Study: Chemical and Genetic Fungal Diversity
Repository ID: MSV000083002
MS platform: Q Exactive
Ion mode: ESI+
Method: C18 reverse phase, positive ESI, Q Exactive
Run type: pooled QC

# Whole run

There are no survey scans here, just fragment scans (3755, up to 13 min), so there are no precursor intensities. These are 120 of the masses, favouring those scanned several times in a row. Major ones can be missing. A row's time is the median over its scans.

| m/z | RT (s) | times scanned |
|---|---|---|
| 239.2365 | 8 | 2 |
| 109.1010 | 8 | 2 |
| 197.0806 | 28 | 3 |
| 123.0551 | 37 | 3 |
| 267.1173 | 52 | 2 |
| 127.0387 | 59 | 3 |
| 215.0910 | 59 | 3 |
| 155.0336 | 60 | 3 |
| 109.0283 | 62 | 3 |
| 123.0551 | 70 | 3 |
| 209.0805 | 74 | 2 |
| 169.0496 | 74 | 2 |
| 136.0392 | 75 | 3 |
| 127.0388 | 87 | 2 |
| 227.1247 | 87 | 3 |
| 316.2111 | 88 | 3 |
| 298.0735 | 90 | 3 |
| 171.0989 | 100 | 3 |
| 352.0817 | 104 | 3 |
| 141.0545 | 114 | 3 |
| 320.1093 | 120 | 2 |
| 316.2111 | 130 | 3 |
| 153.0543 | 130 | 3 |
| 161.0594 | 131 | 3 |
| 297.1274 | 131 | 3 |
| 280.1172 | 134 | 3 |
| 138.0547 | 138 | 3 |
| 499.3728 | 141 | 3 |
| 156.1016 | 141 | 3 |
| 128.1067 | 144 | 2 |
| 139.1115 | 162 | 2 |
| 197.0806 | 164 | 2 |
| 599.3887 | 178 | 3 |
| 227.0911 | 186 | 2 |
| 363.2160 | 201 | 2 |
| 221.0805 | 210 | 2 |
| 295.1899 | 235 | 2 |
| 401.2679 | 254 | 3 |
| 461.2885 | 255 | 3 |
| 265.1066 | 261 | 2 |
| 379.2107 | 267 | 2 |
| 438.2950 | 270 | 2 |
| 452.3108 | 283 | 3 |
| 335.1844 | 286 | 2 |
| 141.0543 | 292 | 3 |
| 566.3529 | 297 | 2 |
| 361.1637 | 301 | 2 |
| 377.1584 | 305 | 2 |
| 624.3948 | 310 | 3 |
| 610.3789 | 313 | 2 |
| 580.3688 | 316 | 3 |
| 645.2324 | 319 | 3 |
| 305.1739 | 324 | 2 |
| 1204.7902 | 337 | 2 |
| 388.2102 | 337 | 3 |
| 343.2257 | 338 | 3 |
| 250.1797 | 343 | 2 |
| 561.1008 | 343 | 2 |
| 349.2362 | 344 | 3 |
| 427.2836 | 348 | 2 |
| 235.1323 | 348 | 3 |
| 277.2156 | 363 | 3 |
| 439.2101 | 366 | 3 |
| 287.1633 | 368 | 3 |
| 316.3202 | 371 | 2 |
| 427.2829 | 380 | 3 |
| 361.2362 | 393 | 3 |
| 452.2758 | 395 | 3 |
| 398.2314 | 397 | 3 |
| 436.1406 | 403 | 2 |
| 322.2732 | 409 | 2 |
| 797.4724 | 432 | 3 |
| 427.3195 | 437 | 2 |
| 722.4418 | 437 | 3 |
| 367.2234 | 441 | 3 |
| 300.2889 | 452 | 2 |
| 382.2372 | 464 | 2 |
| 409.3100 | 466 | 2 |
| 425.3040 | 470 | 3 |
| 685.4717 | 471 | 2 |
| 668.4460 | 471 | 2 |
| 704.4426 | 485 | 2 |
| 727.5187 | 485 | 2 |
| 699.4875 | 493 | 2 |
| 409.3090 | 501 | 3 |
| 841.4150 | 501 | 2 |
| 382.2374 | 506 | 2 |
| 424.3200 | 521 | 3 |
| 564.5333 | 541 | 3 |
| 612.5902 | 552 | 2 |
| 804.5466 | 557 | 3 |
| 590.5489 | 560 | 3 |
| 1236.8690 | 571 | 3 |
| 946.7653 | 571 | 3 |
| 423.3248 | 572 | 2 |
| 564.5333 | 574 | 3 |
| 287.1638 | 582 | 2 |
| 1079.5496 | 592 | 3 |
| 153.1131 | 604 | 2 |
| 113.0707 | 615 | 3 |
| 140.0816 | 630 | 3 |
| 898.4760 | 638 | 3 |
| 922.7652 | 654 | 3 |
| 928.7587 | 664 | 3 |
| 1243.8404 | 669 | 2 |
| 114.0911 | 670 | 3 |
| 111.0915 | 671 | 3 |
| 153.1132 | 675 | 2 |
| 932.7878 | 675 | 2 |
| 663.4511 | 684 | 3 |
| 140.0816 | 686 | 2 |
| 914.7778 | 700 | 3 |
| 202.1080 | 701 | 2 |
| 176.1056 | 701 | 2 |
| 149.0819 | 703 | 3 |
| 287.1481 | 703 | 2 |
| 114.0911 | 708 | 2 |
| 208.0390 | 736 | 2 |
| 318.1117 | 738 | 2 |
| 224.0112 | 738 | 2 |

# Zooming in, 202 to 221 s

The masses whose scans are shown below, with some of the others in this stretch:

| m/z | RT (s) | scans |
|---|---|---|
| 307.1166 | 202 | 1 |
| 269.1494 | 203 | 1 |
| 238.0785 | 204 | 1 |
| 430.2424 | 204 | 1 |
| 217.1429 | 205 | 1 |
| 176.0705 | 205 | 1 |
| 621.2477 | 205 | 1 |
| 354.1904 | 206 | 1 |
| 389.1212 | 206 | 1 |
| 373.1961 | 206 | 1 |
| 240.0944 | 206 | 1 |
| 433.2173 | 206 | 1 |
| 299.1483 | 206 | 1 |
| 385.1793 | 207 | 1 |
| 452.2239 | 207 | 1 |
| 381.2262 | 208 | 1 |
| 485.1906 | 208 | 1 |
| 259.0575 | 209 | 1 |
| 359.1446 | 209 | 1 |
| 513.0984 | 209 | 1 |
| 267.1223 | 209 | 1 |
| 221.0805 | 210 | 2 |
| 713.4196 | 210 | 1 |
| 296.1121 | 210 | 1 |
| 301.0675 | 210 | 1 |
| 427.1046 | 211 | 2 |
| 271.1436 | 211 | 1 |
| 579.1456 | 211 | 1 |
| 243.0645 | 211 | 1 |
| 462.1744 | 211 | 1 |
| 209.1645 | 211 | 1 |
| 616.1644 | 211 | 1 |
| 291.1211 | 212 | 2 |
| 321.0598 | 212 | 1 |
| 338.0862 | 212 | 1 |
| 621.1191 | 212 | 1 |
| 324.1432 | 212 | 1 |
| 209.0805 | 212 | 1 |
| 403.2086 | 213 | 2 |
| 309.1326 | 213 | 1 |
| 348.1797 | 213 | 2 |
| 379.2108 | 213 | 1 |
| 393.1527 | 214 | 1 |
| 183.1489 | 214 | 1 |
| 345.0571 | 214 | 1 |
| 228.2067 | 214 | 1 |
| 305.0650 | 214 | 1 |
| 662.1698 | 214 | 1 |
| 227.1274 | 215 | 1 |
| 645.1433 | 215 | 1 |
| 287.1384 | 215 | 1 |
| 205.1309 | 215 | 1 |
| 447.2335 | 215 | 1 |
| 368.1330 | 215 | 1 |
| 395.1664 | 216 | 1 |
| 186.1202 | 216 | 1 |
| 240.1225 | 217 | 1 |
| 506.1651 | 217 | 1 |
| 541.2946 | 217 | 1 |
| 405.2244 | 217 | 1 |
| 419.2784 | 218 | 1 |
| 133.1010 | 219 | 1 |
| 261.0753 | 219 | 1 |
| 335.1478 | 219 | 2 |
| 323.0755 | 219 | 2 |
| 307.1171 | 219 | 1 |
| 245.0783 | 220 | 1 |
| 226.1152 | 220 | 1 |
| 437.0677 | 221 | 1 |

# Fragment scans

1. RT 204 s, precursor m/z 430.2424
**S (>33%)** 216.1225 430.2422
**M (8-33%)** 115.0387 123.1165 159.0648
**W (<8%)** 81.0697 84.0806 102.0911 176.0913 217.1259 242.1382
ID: [M+H]+ of C21H35NO8, probably COC(=O)CCC(=O)OCCN1C(C)(C)CC(OC(=O)CCC(=O)OC)CC1(C)C.
Structure candidates for C21H35NO8 [M+H]+, most likely first:
COC(=O)CCC(=O)OCCN1C(C)(C)CC(OC(=O)CCC(=O)OC)CC1(C)C, p=0.78
none of these, p=0.22
Peak assignments:
81.0697: C6H9+
84.0806: C5H10N+ tetrahydropyridinium (piperidine type)
102.0911: C5H12NO+
115.0387: C5H7O3+ from *C(=O)CCC(=O)OC
123.1165: C9H15+
159.0648: C7H11O4+ from *CCOC(=O)CCC(=O)OC
176.0913: C7H14NO4+
216.1225: C10H18NO4+
242.1382: C12H20NO4+
430.2422: C21H36NO8+ (precursor)

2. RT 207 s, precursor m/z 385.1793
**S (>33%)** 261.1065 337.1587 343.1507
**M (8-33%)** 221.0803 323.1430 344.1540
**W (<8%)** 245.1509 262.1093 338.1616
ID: Best ion formula, uncertain: C13H26N6NaO6+. This scan alone may not settle the call.
Structure candidates for C13H26N6O6 [M+Na]+, most likely first:
COCN(CO)c1nc(N(CO)COC)nc(N(COC)COC)n1, p=0.33
COCN(COC)c1nc(N(CO)CO)nc(N(COC)COC)n1, p=0.06
none of these, p=0.61
Peak assignments:
245.1509: C12H17N6+
323.1430: C11H20N6NaO4+ loss of C2H6O2
337.1587: C12H22N6NaO4+ loss of CH4O2

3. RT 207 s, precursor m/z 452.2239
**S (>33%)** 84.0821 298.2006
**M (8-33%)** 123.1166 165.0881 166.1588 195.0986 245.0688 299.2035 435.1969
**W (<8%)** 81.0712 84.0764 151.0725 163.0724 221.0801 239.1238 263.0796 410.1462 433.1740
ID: Elutes with scan 1, and together they fit one molecule, C21H35NO8, as [M+H]+ there and [M+Na]+ here. The ion is then C21H35NNaO8+.
Structure candidates for C21H35NO8 [M+Na]+, most likely first:
COC(=O)CCC(=O)OCCN1C(C)(C)CC(OC(=O)CCC(=O)OC)CC1(C)C, p=0.37
none of these, p=0.63
Peak assignments:
123.1166: C9H15+
151.0725: C7H12NaO2+
163.0724: C8H12NaO2+
165.0881: C8H14NaO2+
166.1588: C11H20N+
195.0986: C9H16NaO3+
221.0801: C12H13O4+
298.2006: C16H28NO4+
435.1969: C21H32NaO8+ loss of NH3

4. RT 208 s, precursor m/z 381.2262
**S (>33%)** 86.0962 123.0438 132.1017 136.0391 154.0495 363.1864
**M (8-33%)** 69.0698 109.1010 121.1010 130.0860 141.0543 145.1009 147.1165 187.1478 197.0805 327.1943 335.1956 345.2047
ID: Losses from the precursor: 2 H2O to 345.2047, 3 H2O to 327.1943. Fragments with one fitting formula: 154.0495 C7H8NO3+, 147.1165 C11H15+, 145.1009 C11H13+, 141.0543 C7H9O3+, 132.1017 C6H14NO2+, 130.0860 C6H12NO2+, 123.0438 C7H7O2+, 121.1010 C9H13+, 109.1010 C8H13+, 86.0962 C5H12N+, 69.0698 C5H9+. Possible markers: 86.0962 (leucine or isoleucine immonium).

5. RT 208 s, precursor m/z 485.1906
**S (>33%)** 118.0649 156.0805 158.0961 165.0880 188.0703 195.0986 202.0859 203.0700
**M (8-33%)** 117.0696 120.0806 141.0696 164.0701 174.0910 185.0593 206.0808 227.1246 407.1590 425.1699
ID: Best ion formula, uncertain: C25H29N2O8+.
Structure candidates for C25H28N2O8 [M+H]+, most likely first:
CC(=O)OC(c1ccccc1)C(NC(=O)C1(N)CCC(O)(c2ccccc2)C1OC(C)=O)C(=O)O, p=0.17
none of these, p=0.83
Peak assignments:
117.0696: C9H9+
118.0649: C8H8N+
120.0806: C8H10N+
141.0696: C11H9+
156.0805: C11H10N+
158.0961: C11H12N+
164.0701: C9H10NO2+
174.0910: C11H12NO+
185.0593: C12H9O2+
188.0703: C11H10NO2+
202.0859: C12H12NO2+
203.0700: C12H11O3+
206.0808: C11H12NO3+
407.1590: C23H23N2O5+ loss of C2H6O3
425.1699: C23H25N2O6+ loss of C2H4O2

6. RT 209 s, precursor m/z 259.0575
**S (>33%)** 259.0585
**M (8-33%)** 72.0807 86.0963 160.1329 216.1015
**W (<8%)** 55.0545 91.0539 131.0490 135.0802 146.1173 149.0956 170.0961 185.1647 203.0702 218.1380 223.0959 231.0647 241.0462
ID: Fragments with one fitting formula: 135.0802 C9H11O+, 72.0807 C4H10N+, 55.0545 C4H7+.

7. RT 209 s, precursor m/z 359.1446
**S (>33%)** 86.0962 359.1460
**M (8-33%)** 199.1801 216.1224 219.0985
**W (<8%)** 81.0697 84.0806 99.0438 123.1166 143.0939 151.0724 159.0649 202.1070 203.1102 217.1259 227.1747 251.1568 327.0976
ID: Formula candidates: C16H27N2O3S2+, score 0.21. Fragments with one fitting formula: 159.0649 C7H11O4+, 123.1166 C9H15+, 99.0438 C5H7O2+, 86.0962 C5H12N+, 84.0806 C5H10N+, 81.0697 C6H9+. Possible markers: 86.0962 (leucine or isoleucine immonium).

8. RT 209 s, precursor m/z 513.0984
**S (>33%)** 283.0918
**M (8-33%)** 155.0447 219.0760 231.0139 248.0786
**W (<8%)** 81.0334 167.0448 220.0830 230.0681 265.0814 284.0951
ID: Likely formula C21H24N2O9S2 ([M+H]+, ion C21H25N2O9S2+).
Structure candidates for C21H24N2O9S2 [M+H]+, most likely first:
Pretrichodermamide F, COc1ccc(C2SSC34CC5(O)C(O)C=CC(O)C5ON3C(=O)C2N(C)C4=O)c(O)c1OC, p=0.21
none of these, p=0.79
Peak assignments:
81.0334: C5H5O+
155.0447: C6H7N2O3+
167.0448: C7H7N2O3+
219.0760: C11H11N2O3+
248.0786: C12H12N2O4+•

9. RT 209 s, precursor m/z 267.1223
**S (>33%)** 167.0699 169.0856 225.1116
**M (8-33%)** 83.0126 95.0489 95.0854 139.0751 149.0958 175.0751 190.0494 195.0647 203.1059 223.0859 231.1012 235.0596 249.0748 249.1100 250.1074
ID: Formula candidates: C14H19O5+, score 0.89. Under C14H19O5+: assigned ions: 231.1012 C14H15O3+, 225.1116 C12H17O4+, 203.1059 C13H15O2+, 195.0647 C10H11O4+, 175.0751 C11H11O2+, 169.0856 C9H13O3+, 167.0699 C9H11O3+, 149.0958 C10H13O+, 139.0751 C8H11O2+, 95.0854 C7H11+, 95.0489 C6H7O+, 83.0126 C4H3O2+. Losses from the precursor: 2 H2O to 231.1012, C2H2O to 225.1116.

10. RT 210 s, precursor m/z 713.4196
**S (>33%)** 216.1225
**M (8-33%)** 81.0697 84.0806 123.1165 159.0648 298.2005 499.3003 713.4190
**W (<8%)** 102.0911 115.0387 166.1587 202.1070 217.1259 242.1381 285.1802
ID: Best ion formula, uncertain: C36H61N2O12+.
Peak assignments:
81.0697: C6H9+
84.0806: C5H10N+
102.0911: C5H12NO+
115.0387: C5H7O3+
123.1165: C9H15+
159.0648: C7H11O4+
166.1587: C11H20N+
202.1070: C9H16NO4+
216.1225: C10H18NO4+
242.1381: C12H20NO4+
285.1802: C14H25N2O4+
298.2005: C16H28NO4+
499.3003: C25H43N2O8+
713.4190: C36H61N2O12+ (precursor)

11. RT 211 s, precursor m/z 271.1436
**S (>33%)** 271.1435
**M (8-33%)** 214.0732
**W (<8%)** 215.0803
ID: [M+H]+ of C16H18N2O2, probably Quinolactacin A, CCC(C)C1N=C(O)c2c1n(C)c1ccccc1c2=O.
Structure candidates for C16H18N2O2 [M+H]+, most likely first:
Quinolactacin A, CCC(C)C1N=C(O)c2c1n(C)c1ccccc1c2=O, p=0.89
Quinolactacin E, CC(C)CC1NC(=O)c2c1n(C)c1ccccc1c2=O, p=0.03
none of these, p=0.08
Peak assignments:
214.0732: C12H10N2O2+•
215.0803: C12H11N2O2+ from *C1N=C(O)c2c1n(C)c1ccccc1c2=O
271.1435: C16H19N2O2+ (precursor)

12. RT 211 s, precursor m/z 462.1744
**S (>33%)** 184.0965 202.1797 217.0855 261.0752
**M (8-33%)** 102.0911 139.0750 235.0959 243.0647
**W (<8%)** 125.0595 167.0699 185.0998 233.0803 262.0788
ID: Likely formula C23H27NO9 ([M+H]+, ion C23H28NO9+).
Peak assignments:
102.0911: C5H12NO+
125.0595: C7H9O2+
139.0750: C8H11O2+
167.0699: C9H11O3+
184.0965: C9H14NO3+
217.0855: C13H13O3+
233.0803: C13H13O4+
235.0959: C13H15O4+
243.0647: C14H11O4+
261.0752: C14H13O5+

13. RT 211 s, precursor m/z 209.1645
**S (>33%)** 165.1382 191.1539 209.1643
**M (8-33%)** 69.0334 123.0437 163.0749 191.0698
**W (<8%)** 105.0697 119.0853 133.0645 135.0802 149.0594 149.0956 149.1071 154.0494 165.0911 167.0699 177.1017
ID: Best ion formula, uncertain: C12H21N2O+.
Peak assignments:
69.0334: C4H5O+
105.0697: C8H9+
119.0853: C9H11+ loss of C3H10N2O
135.0802: C9H11O+ loss of C3H10N2
149.0956: C10H13O+ loss of C2H8N2
149.1071: C9H13N2+ loss of C3H8O
165.1382: C10H17N2+ loss of C2H4O
191.1539: C12H19N2+ loss of H2O
209.1643: C12H21N2O+ (precursor)

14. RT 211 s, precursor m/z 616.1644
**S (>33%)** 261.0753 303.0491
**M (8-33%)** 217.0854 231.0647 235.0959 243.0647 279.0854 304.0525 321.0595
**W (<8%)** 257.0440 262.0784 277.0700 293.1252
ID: Likely formula C29H26O14 ([M+NH4]+, ion C29H30NO14+). This scan alone may not settle the call.
Peak assignments:
217.0854: C13H13O3+
231.0647: C13H11O4+
235.0959: C13H15O4+
243.0647: C14H11O4+
257.0440: C14H9O5+
261.0753: C14H13O5+
277.0700: C14H13O6+
279.0854: C14H15O6+
303.0491: C15H11O7+
321.0595: C15H13O8+

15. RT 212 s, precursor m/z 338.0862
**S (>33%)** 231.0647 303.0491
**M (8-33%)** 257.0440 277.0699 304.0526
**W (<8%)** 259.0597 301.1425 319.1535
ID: Tentatively alternarian acid, COc1cc(O)c(C(=O)O)c(-c2c(C)cc(C(=O)O)oc2=O)c1 or a related isomer (C15H12O8, [M+NH4]+).
Structure candidates for C15H12O8 [M+NH4]+, most likely first:
alternarian acid, COc1cc(O)c(C(=O)O)c(-c2c(C)cc(C(=O)O)oc2=O)c1, p=0.41
COc1cc(O)cc(-c2c(C)cc(C(=O)O)oc2=O)c1C(=O)O, p=0.06
COc1cc(O)c2c(=O)oc(C(=O)O)c(C(C)=CC(=O)O)c2c1, p=0.05
COc1cc(O)c(C(=O)O)c(-c2c(C)cc(=O)oc2C(=O)O)c1, p=0.03
none of these, p=0.45
Peak assignments:
231.0647: C13H11O4+
257.0440: C14H9O5+
259.0597: C14H11O5+ loss of CH5NO3
277.0699: C14H13O6+ loss of CH3NO2
303.0491: C15H11O7+ loss of H2O + NH3

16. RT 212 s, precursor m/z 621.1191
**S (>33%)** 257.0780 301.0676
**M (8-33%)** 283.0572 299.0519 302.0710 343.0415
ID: Comes out with scan 14, and together they fit one molecule, C29H26O14, as [M+NH4]+ there and [M+Na]+ here. So this ion is probably C29H26NaO14+.
Peak assignments:
257.0780: C13H14NaO4+
283.0572: C14H12NaO5+
299.0519: C14H12NaO6+
301.0676: C14H14NaO6+
343.0415: C15H12NaO8+

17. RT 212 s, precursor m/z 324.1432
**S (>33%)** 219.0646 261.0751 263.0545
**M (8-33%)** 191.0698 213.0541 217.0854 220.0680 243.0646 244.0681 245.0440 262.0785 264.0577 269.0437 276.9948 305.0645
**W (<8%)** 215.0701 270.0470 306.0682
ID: Best ion formula, uncertain: C16H22NO6+.
Peak assignments:
191.0698: C11H11O3+
213.0541: C13H9O3+
215.0701: C13H11O3+
217.0854: C13H13O3+
219.0646: C12H11O4+
243.0646: C14H11O4+
261.0751: C14H13O5+

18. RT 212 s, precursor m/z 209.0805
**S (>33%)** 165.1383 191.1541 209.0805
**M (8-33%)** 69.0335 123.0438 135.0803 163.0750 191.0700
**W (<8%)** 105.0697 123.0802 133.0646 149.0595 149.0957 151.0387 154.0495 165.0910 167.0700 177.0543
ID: Ion formula C11H13O4+; adduct and structure open.
Peak assignments:
69.0335: C4H5O+
105.0697: C8H9+
123.0438: C7H7O2+ loss of C4H6O2
123.0802: C8H11O+ loss of C3H2O3
133.0646: C9H9O+ loss of C2H4O3
135.0803: C9H11O+ loss of C2H2O3
149.0595: C9H9O2+ loss of C2H4O2
151.0387: C8H7O3+ loss of C3H6O
163.0750: C10H11O2+ loss of CH2O2
165.0910: C10H13O2+ loss of CO2
167.0700: C9H11O3+ loss of C2H2O
177.0543: C10H9O3+ loss of CH4O
191.0700: C11H11O3+ loss of H2O
209.0805: C11H13O4+ (precursor)

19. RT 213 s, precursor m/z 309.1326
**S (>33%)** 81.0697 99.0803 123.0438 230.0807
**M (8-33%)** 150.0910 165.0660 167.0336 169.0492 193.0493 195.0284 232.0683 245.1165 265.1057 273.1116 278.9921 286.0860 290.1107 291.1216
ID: Losses from the precursor: H2O to 291.1216, 2 H2O to 273.1116, CH2O2 + H2O to 245.1165. Fragments with one fitting formula: 169.0492 C8H9O4+, 150.0910 C9H12NO+, 123.0438 C7H7O2+, 99.0803 C6H11O+, 81.0697 C6H9+.

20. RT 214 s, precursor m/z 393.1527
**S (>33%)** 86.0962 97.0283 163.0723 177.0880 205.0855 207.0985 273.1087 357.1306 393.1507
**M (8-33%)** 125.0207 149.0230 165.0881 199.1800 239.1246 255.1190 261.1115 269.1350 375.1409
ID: Formula candidates: C19H22N4NaO4+, score 0.19. Losses from the precursor: 2 H2O to 357.1306, C5H8O4 to 261.1115. Fragments with one fitting formula: 97.0283 C5H5O2+, 86.0962 C5H12N+. Possible markers: 86.0962 (leucine or isoleucine immonium).

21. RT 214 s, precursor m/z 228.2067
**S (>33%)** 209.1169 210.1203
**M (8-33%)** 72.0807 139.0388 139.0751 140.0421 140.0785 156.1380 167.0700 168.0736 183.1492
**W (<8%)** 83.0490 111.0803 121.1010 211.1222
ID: Ion formula C12H26N3O+; adduct and structure open. This scan alone may not settle the call. Much of the strong signal is not assigned to this ion.

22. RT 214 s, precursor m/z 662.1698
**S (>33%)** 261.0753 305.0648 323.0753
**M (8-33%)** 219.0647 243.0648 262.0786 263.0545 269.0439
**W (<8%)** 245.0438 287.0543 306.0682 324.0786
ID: Likely formula C15H14O8 ([2M+NH4]+, ion C30H32NO16+). Another ion of the same compound would help confirm this.
Peak assignments:
219.0647: C12H11O4+
243.0648: C14H11O4+
245.0438: C13H9O5+
261.0753: C14H13O5+
263.0545: C13H11O6+
269.0439: C15H9O5+
287.0543: C15H11O6+
305.0648: C15H13O7+
323.0753: C15H15O8+

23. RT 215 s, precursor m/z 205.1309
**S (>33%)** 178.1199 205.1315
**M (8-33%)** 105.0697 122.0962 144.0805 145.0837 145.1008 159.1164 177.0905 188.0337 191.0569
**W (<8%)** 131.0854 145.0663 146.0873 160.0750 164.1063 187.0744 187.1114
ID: Best ion formula, uncertain: C10H18N2NaO+. This scan alone may not settle the call.

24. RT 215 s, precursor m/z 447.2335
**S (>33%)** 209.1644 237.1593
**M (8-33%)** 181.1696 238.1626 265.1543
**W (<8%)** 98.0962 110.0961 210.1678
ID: Formula candidates: C20H35N2O9+, score 0.16. Fragments with one fitting formula: 110.0961 C7H12N+, 98.0962 C6H12N+.

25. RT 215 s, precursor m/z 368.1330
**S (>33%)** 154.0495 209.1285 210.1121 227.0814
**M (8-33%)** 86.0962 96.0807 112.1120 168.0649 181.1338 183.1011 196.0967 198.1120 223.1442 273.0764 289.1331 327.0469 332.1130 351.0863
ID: Best ion formula, uncertain: C17H22NO8+.
Peak assignments:
86.0962: C5H12N+
96.0807: C6H10N+
112.1120: C7H14N+
154.0495: C7H8NO3+
168.0649: C8H10NO3+
183.1011: C10H15O3+
196.0967: C10H14NO3+
198.1120: C10H16NO3+
210.1121: C11H16NO3+
332.1130: C17H18NO6+ loss of 2 H2O

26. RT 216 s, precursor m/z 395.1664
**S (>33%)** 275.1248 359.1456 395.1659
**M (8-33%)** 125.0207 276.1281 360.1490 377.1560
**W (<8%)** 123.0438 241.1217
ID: Likely formula C18H28O8 ([M+Na]+, ion C18H28NaO8+).
Peak assignments:
123.0438: C7H7O2+
125.0207: C4H6NaO3+
241.1217: C16H17O2+
275.1248: C14H20NaO4+
377.1560: C18H26NaO7+ loss of H2O
395.1659: C18H28NaO8+ (precursor)

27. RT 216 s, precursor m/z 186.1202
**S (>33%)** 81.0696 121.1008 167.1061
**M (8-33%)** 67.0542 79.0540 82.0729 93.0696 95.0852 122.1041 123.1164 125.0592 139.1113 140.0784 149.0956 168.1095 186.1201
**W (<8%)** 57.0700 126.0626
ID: Likely formula C10H16O3 ([M+H]+, ion C10H17O3+). What was isolated is the M+1 isotope of that ion.

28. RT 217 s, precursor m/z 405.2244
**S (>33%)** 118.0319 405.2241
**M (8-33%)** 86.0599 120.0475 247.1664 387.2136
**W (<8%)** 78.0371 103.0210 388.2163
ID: Likely formula C21H34O6 ([M+Na]+, ion C21H34NaO6+).

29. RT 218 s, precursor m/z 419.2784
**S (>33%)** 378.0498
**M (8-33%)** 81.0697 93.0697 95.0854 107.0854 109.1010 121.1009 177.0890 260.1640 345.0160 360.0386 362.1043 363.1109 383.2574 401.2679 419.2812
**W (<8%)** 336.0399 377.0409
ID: Best ion formula, uncertain: C25H39O5+. This scan alone may not settle the call. Much of the strong signal is not assigned to this ion.

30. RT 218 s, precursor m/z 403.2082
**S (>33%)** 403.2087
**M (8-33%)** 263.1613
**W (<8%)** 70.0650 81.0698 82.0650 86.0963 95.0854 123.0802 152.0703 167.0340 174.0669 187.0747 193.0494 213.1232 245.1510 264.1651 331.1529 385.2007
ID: Fragments with one fitting formula: 152.0703 C8H10NO2+, 123.0802 C8H11O+, 95.0854 C7H11+, 86.0963 C5H12N+, 82.0650 C5H8N+, 81.0698 C6H9+, 70.0650 C4H8N+. Possible markers: 86.0963 (leucine or isoleucine immonium).

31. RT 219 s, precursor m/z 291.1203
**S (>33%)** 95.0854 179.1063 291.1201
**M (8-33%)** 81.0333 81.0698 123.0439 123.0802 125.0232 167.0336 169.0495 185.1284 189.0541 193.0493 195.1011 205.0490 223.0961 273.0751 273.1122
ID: Best ion formula, uncertain: C14H20NaO5+. This scan alone may not settle the call.
Peak assignments:
81.0333: C5H5O+
81.0698: C6H9+
95.0854: C7H11+
123.0439: C7H7O2+
123.0802: C8H11O+
125.0232: C6H5O3+
167.0336: C8H7O4+
169.0495: C8H9O4+
179.1063: C11H15O2+
189.0541: C11H9O3+
193.0493: C10H9O4+
195.1011: C11H15O3+ loss of C3H5NaO2
223.0961: C12H15O4+ loss of C2H5NaO
291.1201: C14H20NaO5+ (precursor)

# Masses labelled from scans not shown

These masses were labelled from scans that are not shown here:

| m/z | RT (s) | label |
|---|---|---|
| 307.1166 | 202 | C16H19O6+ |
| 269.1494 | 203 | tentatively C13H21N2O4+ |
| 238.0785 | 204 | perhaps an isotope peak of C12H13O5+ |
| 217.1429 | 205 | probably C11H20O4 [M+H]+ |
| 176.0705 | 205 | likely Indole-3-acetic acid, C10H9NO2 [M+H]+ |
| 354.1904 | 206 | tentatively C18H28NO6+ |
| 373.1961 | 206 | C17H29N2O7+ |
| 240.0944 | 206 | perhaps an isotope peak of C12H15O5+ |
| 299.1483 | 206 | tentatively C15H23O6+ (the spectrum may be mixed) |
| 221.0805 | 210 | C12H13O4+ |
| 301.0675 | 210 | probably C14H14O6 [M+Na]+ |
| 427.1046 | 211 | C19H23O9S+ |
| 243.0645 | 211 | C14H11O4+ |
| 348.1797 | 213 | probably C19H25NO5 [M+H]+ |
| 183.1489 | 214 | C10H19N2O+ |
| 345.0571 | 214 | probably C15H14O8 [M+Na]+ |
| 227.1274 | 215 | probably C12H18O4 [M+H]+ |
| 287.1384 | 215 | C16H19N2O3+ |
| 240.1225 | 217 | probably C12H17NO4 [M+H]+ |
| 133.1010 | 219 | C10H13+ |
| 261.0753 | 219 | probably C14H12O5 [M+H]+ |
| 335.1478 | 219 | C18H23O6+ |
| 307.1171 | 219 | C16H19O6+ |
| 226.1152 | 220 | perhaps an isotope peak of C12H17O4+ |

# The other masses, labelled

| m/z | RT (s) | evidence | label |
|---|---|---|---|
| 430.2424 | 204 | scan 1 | likely COC(=O)CCC(=O)OCCN1C(C)(C)CC(OC(=O)CCC(=O)OC)CC1(C)C, C21H35NO8 [M+H]+, usually a lab contaminant |
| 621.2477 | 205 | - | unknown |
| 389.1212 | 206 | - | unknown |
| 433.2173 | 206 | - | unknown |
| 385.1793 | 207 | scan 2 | tentatively C13H26N6NaO6+ |
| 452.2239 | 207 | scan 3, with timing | probably [M+Na]+ of the molecule that gives 430.2424 (C21H35NO8), usually a lab contaminant |
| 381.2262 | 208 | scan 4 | unknown |
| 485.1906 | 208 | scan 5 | tentatively C25H29N2O8+ |
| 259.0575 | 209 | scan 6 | unknown |
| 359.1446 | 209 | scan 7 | unknown |
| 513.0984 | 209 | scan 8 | probably C21H24N2O9S2 [M+H]+ |
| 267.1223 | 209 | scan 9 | unknown |
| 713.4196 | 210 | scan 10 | tentatively C36H61N2O12+ |
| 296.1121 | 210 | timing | probably [M+NH4]+ of the molecule that gives 301.0675 (C14H14O6) |
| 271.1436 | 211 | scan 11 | likely Quinolactacin A, C16H18N2O2 [M+H]+ |
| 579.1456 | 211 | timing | probably [2M+Na]+ of the molecule that gives 301.0675 (C14H14O6) |
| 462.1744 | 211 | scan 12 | probably C23H27NO9 [M+H]+ |
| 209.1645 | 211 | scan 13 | tentatively C12H21N2O+ |
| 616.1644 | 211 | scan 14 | probably C29H26O14 [M+NH4]+ |
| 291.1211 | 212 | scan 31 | tentatively C14H20NaO5+ |
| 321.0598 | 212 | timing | probably [M+H]+ of the molecule that gives 338.0862 (tentatively alternarian acid or an isomer) |
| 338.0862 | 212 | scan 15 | tentatively alternarian acid or an isomer, C15H12O8 [M+NH4]+ |
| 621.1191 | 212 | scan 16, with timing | probably [M+Na]+ of the molecule that gives 616.1644 (C29H26O14) |
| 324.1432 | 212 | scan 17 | tentatively C16H22NO6+ |
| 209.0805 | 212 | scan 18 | C11H13O4+ |
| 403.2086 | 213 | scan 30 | unknown |
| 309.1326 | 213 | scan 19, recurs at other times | unknown (perhaps background, or a peak's tail) |
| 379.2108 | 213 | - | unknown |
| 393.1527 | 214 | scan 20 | unknown |
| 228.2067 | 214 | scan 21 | probably C12H26N3O+ (the spectrum may be mixed) |
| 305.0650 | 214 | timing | probably [M+H-H2O]+ of the molecule that gives 345.0571 (C15H14O8) |
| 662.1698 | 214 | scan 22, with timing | probably [2M+NH4]+ of the molecule that gives 345.0571 (C15H14O8) |
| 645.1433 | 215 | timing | probably [2M+H]+ of the molecule that gives 345.0571 (C15H14O8) |
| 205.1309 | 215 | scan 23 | tentatively C10H18N2NaO+ |
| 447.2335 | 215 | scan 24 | unknown |
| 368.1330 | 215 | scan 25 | tentatively C17H22NO8+ |
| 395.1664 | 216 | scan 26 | probably C18H28O8 [M+Na]+ |
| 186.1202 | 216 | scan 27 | perhaps an isotope peak of C10H17O3+ |
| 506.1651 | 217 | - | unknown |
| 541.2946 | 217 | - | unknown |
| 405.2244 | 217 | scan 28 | probably C21H34O6 [M+Na]+ |
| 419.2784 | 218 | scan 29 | tentatively C25H39O5+ (the spectrum may be mixed) |
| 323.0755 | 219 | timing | probably [M+H]+ of the molecule that gives 345.0571 (C15H14O8) |
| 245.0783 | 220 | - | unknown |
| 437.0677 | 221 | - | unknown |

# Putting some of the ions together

- At 204 s, 2 masses probably come from one molecule, likely COC(=O)CCC(=O)OCCN1C(C)(C)CC(OC(=O)CCC(=O)OC)CC1(C)C (C21H35NO8), usually a lab contaminant: 430.2424 [M+H]+ and 452.2239 [M+Na]+.
- At 210 s, 3 masses probably come from one molecule, C14H14O6: 301.0675 [M+Na]+, 296.1121 [M+NH4]+ and 579.1456 [2M+Na]+.
- At 211 s, 2 masses probably come from one molecule, C29H26O14: 616.1644 [M+NH4]+ and 621.1191 [M+Na]+.
- At 212 s, 2 masses probably come from one molecule, tentatively alternarian acid or an isomer (C15H12O8): 338.0862 [M+NH4]+ and 321.0598 [M+H]+.
- At 214 s, 5 masses probably come from one molecule, C15H14O8: 345.0571 [M+Na]+, 323.0755 [M+H]+, 305.0650 [M+H-H2O]+, 645.1433 [2M+H]+ and 662.1698 [2M+NH4]+.